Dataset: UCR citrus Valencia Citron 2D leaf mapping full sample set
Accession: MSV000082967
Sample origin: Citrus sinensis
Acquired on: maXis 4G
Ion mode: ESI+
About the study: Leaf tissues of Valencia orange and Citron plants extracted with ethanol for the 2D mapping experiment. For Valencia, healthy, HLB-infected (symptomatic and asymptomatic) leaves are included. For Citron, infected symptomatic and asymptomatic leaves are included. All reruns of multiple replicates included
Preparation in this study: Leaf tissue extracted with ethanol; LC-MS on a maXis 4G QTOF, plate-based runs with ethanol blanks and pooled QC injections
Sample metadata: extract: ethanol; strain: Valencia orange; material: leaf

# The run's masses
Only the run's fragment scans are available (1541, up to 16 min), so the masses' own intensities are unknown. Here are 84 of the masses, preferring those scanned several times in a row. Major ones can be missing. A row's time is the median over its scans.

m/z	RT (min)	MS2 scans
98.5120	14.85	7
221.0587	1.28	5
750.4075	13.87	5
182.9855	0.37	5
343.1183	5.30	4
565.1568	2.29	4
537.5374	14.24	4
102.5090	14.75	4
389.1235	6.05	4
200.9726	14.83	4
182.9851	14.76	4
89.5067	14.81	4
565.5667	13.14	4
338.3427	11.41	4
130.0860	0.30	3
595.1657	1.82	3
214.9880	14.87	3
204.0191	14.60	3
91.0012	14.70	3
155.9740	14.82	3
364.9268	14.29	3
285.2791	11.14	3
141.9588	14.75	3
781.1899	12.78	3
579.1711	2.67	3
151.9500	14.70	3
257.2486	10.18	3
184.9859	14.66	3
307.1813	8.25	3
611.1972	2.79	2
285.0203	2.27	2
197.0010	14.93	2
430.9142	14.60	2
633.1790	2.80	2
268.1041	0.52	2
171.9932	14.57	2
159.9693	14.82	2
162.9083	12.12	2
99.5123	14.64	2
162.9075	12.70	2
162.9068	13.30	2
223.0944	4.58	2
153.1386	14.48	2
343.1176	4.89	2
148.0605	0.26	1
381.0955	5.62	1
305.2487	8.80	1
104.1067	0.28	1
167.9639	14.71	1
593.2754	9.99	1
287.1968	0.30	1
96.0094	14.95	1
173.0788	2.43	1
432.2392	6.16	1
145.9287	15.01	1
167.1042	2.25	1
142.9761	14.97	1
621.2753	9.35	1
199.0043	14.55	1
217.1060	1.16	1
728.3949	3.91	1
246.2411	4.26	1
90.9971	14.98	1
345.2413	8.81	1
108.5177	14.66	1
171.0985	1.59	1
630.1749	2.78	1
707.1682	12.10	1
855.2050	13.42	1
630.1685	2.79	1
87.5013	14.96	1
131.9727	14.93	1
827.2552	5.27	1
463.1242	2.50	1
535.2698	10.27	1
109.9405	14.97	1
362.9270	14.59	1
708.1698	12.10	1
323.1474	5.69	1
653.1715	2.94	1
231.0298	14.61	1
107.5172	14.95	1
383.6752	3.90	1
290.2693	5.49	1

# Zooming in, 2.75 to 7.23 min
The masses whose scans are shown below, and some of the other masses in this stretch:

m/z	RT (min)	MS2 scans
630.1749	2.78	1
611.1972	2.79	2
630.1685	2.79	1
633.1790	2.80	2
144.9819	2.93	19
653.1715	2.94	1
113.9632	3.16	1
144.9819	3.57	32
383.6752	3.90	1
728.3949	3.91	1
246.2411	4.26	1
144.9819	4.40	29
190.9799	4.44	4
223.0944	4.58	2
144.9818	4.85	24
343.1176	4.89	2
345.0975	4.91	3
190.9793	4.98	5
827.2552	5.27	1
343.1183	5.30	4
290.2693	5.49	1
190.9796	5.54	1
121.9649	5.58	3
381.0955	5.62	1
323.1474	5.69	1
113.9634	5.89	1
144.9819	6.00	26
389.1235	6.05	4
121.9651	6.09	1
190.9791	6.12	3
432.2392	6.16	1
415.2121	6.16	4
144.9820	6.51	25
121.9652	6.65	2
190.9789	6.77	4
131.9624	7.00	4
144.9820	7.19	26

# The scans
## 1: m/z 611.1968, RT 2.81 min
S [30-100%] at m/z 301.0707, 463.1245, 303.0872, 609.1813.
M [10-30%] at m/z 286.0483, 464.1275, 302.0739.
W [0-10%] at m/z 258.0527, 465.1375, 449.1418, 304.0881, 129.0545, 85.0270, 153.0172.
Likely Hesperidin, COc1ccc(C2CC(=O)c3c(O)cc(OC4OC(COC5OC(C)C(O)C(O)C5O)C(O)C(O)C4O)cc3O2)cc1O or a close isomer (C28H34O15, [M+H]+). Class: Flavonoids.
Possible structures for C28H34O15 [M+H]+ (probability):
Hesperidin, COc1ccc(C2CC(=O)c3c(O)cc(OC4OC(COC5OC(C)C(O)C(O)C5O)C(O)C(O)C4O)cc3O2)cc1O 0.35
Neohesperidin, COc1ccc(C2CC(=O)c3c(O)cc(OC4OC(CO)C(O)C(O)C4OC4OC(C)C(O)C(O)C4O)cc3O2)cc1O 0.04
Clematin, COc1cc(C2CC(=O)c3c(O)cc(OC4OC(COC5OC(C)C(O)C(O)C5O)C(O)C(O)C4O)cc3O2)ccc1O 0.04
COc1ccc(C=CC(=O)c2c(O)cc(OC3OC(CO)C(O)C(O)C3OC3OC(C)C(O)C(O)C3O)cc2O)cc1O 0.04
other 0.53
Peak assignments:
m/z 85.0270 C4H5O2+
m/z 129.0545 C6H9O3+
m/z 153.0172 C7H5O4+
m/z 301.0707 C16H13O6+
m/z 303.0872 C16H15O6+
m/z 449.1418 C22H25O10+ (C6H10O5 lost)
m/z 463.1245 C22H23O11+ (C6H12O4 lost)
m/z 465.1375 C22H25O11+ (C6H10O4 lost)

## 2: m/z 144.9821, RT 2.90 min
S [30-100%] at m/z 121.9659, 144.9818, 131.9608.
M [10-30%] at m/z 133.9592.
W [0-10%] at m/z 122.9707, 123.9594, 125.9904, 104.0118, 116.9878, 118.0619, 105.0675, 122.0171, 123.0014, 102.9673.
Reads as inorganic or metal-containing ion.

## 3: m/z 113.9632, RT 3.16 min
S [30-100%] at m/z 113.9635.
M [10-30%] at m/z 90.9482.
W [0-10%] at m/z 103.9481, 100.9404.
Reads as inorganic or metal-containing ion.

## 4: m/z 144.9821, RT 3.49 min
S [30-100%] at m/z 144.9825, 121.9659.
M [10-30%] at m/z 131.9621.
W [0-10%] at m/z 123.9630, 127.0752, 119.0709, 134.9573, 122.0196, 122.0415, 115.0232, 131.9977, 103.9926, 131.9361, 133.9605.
Reads as inorganic or metal-containing ion.

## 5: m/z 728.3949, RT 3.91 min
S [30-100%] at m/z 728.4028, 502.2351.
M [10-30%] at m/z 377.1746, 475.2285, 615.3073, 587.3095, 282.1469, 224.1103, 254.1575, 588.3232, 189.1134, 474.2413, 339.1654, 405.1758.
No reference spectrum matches. No confident formula.

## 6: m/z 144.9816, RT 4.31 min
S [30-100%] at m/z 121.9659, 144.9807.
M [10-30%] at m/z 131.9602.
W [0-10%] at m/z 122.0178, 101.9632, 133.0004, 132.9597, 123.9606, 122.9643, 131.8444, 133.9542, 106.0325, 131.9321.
Reads as inorganic or metal-containing ion.

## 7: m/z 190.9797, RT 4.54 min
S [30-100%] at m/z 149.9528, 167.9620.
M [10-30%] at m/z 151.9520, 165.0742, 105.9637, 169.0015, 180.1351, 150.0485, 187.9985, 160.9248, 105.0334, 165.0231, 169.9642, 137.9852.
Reads as inorganic or metal-containing ion. A better scan would help confirm this.

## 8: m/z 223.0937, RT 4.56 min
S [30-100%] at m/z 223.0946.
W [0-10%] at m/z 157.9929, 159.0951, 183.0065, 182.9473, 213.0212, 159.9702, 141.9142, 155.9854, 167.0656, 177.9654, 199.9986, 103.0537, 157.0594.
The ion is C10H16NaO4+. Another ion of the same compound would help confirm this.

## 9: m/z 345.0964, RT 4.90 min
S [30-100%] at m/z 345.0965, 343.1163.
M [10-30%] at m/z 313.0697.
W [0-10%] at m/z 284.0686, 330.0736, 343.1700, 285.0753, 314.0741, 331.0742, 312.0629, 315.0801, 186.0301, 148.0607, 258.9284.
The ion is C18H17O7+. A better scan would help confirm this.

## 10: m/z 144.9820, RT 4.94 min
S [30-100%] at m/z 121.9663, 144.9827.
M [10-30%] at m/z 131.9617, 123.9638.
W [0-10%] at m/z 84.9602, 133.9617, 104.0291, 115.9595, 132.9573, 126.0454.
Reads as inorganic or metal-containing ion.

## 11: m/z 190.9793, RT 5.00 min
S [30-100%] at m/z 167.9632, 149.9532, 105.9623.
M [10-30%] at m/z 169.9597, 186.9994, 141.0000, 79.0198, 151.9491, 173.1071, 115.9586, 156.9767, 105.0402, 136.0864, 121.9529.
Reads as inorganic or metal-containing ion. A better scan would help confirm this.

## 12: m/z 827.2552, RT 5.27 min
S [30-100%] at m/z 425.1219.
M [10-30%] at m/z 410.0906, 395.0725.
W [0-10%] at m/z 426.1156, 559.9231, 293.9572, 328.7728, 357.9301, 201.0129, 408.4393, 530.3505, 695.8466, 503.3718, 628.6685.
Tentatively Nobiletin, COc1ccc(-c2cc(=O)c3c(OC)c(OC)c(OC)c(OC)c3o2)cc1OC or a related isomer (C21H22O8, [2M+Na]+). Class: Flavonoids. Another ion of the same compound would help confirm this.

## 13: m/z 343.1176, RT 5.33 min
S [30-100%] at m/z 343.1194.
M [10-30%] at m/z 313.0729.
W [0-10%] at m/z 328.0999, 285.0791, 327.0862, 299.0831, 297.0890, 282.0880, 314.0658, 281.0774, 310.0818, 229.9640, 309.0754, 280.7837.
Likely formula C19H18O6 ([M+H]+, ion C19H19O6+).

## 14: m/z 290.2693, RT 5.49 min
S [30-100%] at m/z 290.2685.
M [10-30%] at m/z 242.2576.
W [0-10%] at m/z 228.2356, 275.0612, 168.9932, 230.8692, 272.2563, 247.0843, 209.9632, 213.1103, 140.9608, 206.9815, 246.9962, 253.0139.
Ion formula probably C16H36NO3+. A better scan would help confirm this.

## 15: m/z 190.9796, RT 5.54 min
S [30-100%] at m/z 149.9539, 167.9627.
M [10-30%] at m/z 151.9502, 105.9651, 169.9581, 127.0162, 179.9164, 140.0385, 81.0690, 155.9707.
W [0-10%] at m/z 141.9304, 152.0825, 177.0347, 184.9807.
Reads as inorganic or metal-containing ion.

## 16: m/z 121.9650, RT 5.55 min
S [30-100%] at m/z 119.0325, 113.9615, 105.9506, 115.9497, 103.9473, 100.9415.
Reads as inorganic or metal-containing ion. A better scan would help confirm this.

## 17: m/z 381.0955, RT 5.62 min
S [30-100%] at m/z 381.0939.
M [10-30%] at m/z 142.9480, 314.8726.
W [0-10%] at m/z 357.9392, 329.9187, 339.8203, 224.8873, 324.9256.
Ion formula probably C19H18NaO7+. A better scan would help confirm this.

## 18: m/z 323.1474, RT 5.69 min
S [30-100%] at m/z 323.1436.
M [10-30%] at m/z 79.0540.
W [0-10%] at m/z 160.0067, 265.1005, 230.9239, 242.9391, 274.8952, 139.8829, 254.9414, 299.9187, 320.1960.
The ion is C15H24NaO6+. Another ion of the same compound would help confirm this.

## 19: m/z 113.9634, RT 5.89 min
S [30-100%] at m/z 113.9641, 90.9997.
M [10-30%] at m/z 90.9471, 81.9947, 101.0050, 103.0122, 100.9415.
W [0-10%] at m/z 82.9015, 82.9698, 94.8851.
Reads as inorganic or metal-containing ion. A better scan would help confirm this.

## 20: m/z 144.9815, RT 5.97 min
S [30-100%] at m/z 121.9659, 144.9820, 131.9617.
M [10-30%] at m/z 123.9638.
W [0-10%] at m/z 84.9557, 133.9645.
Reads as inorganic or metal-containing ion.

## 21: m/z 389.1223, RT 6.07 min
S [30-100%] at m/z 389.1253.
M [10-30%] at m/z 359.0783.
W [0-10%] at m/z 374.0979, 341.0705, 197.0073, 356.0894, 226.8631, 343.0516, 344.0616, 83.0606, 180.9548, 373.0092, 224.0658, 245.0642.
Likely formula C20H20O8 ([M+H]+, ion C20H21O8+).

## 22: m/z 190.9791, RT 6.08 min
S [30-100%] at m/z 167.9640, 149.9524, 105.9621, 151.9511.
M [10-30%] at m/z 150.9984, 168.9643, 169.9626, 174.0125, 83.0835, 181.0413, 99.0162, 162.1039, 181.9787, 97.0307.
Reads as inorganic or metal-containing ion.

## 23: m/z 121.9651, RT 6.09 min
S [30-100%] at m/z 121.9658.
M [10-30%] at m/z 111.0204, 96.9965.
Reads as inorganic or metal-containing ion. A better scan would help confirm this.

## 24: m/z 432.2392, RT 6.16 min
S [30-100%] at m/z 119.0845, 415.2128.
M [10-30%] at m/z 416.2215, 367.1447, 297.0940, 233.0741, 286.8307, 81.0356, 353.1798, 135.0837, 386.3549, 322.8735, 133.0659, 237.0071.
Ion formula probably C24H34NO6+.
Peak assignments:
m/z 119.0845 C9H11+
m/z 415.2128 C24H31O6+ (NH3 lost)

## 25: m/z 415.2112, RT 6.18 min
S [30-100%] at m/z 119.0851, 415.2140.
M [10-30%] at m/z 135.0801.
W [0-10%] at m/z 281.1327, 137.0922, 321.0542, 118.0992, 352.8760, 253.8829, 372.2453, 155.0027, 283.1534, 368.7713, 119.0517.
Likely formula C24H30O6 ([M+H]+, ion C24H31O6+).
Peak assignments:
m/z 119.0851 C9H11+
m/z 135.0801 C9H11O+
m/z 281.1327 C22H17+
m/z 283.1534 C15H23O5+ (C9H8O lost)
m/z 415.2140 C24H31O6+ (precursor)

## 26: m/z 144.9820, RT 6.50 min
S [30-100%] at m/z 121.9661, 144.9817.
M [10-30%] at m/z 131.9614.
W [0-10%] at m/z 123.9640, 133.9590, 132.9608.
Reads as inorganic or metal-containing ion.

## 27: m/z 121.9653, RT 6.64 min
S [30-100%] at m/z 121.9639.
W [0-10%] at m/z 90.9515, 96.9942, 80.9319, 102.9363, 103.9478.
Reads as inorganic or metal-containing ion. A better scan would help confirm this.

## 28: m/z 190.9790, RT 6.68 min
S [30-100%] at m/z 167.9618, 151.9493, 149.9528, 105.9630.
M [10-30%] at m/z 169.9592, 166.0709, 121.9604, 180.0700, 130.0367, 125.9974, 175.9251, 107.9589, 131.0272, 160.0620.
Reads as inorganic or metal-containing ion. A better scan would help confirm this.

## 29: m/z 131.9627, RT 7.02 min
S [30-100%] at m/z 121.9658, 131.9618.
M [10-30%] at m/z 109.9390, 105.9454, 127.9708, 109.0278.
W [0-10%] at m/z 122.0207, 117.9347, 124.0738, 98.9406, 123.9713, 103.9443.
Reads as inorganic or metal-containing ion.

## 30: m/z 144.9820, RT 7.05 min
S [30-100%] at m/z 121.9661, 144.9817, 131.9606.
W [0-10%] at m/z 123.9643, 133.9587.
Reads as inorganic or metal-containing ion.

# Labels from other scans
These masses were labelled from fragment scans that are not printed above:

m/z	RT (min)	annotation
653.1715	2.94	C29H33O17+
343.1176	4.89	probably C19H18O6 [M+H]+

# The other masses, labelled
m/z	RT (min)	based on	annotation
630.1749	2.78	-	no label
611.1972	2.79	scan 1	likely Hesperidin or an isomer, C28H34O15 [M+H]+
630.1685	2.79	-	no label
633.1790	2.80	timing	probably [M+Na]+ of the molecule that gives 611.1972 (likely Hesperidin or an isomer)
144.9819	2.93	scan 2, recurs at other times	probably an inorganic or metal-containing ion (perhaps background, or a peak's tail)
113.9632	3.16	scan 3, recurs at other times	probably an inorganic or metal-containing ion (perhaps background, or a peak's tail)
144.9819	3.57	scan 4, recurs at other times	probably an inorganic or metal-containing ion (perhaps background, or a peak's tail)
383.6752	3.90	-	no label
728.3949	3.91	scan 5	no label
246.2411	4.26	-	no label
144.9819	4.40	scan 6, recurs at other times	probably an inorganic or metal-containing ion (perhaps background, or a peak's tail)
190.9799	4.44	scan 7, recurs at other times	probably an inorganic or metal-containing ion (perhaps background, or a peak's tail)
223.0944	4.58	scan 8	probably C10H16NaO4+
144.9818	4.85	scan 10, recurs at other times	probably an inorganic or metal-containing ion (perhaps background, or a peak's tail)
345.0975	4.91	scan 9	probably C18H17O7+
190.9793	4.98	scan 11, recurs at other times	probably an inorganic or metal-containing ion (perhaps background, or a peak's tail)
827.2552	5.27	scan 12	tentatively Nobiletin or an isomer, C21H22O8 [2M+Na]+
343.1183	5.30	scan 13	probably C19H18O6 [M+H]+
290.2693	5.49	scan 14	tentatively C16H36NO3+
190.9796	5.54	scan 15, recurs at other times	probably an inorganic or metal-containing ion (perhaps background, or a peak's tail)
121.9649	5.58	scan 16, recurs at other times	probably an inorganic or metal-containing ion (perhaps background, or a peak's tail)
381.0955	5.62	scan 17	tentatively C19H18NaO7+
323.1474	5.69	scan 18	probably C15H24NaO6+
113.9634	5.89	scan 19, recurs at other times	probably an inorganic or metal-containing ion (perhaps background, or a peak's tail)
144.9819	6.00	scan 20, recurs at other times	probably an inorganic or metal-containing ion (perhaps background, or a peak's tail)
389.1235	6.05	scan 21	probably C20H20O8 [M+H]+
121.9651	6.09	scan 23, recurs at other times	probably an inorganic or metal-containing ion (perhaps background, or a peak's tail)
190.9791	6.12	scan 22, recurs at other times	probably an inorganic or metal-containing ion (perhaps background, or a peak's tail)
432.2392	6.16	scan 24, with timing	probably [M+NH4]+ of the molecule that gives 415.2121 (C24H30O6)
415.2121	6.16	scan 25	probably C24H30O6 [M+H]+
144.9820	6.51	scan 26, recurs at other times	probably an inorganic or metal-containing ion (perhaps background, or a peak's tail)
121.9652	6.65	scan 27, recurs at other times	probably an inorganic or metal-containing ion (perhaps background, or a peak's tail)
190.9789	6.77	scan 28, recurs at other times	probably an inorganic or metal-containing ion (perhaps background, or a peak's tail)
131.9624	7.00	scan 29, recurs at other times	probably an inorganic or metal-containing ion (perhaps background, or a peak's tail)
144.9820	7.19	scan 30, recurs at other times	probably an inorganic or metal-containing ion (perhaps background, or a peak's tail)

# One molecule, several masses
- At 2.79 min, 2 masses probably come from one molecule, likely Hesperidin or an isomer (C28H34O15): 611.1972 [M+H]+ and 633.1790 [M+Na]+.
- At 6.16 min, 2 masses probably come from one molecule, C24H30O6: 415.2121 [M+H]+ and 432.2392 [M+NH4]+.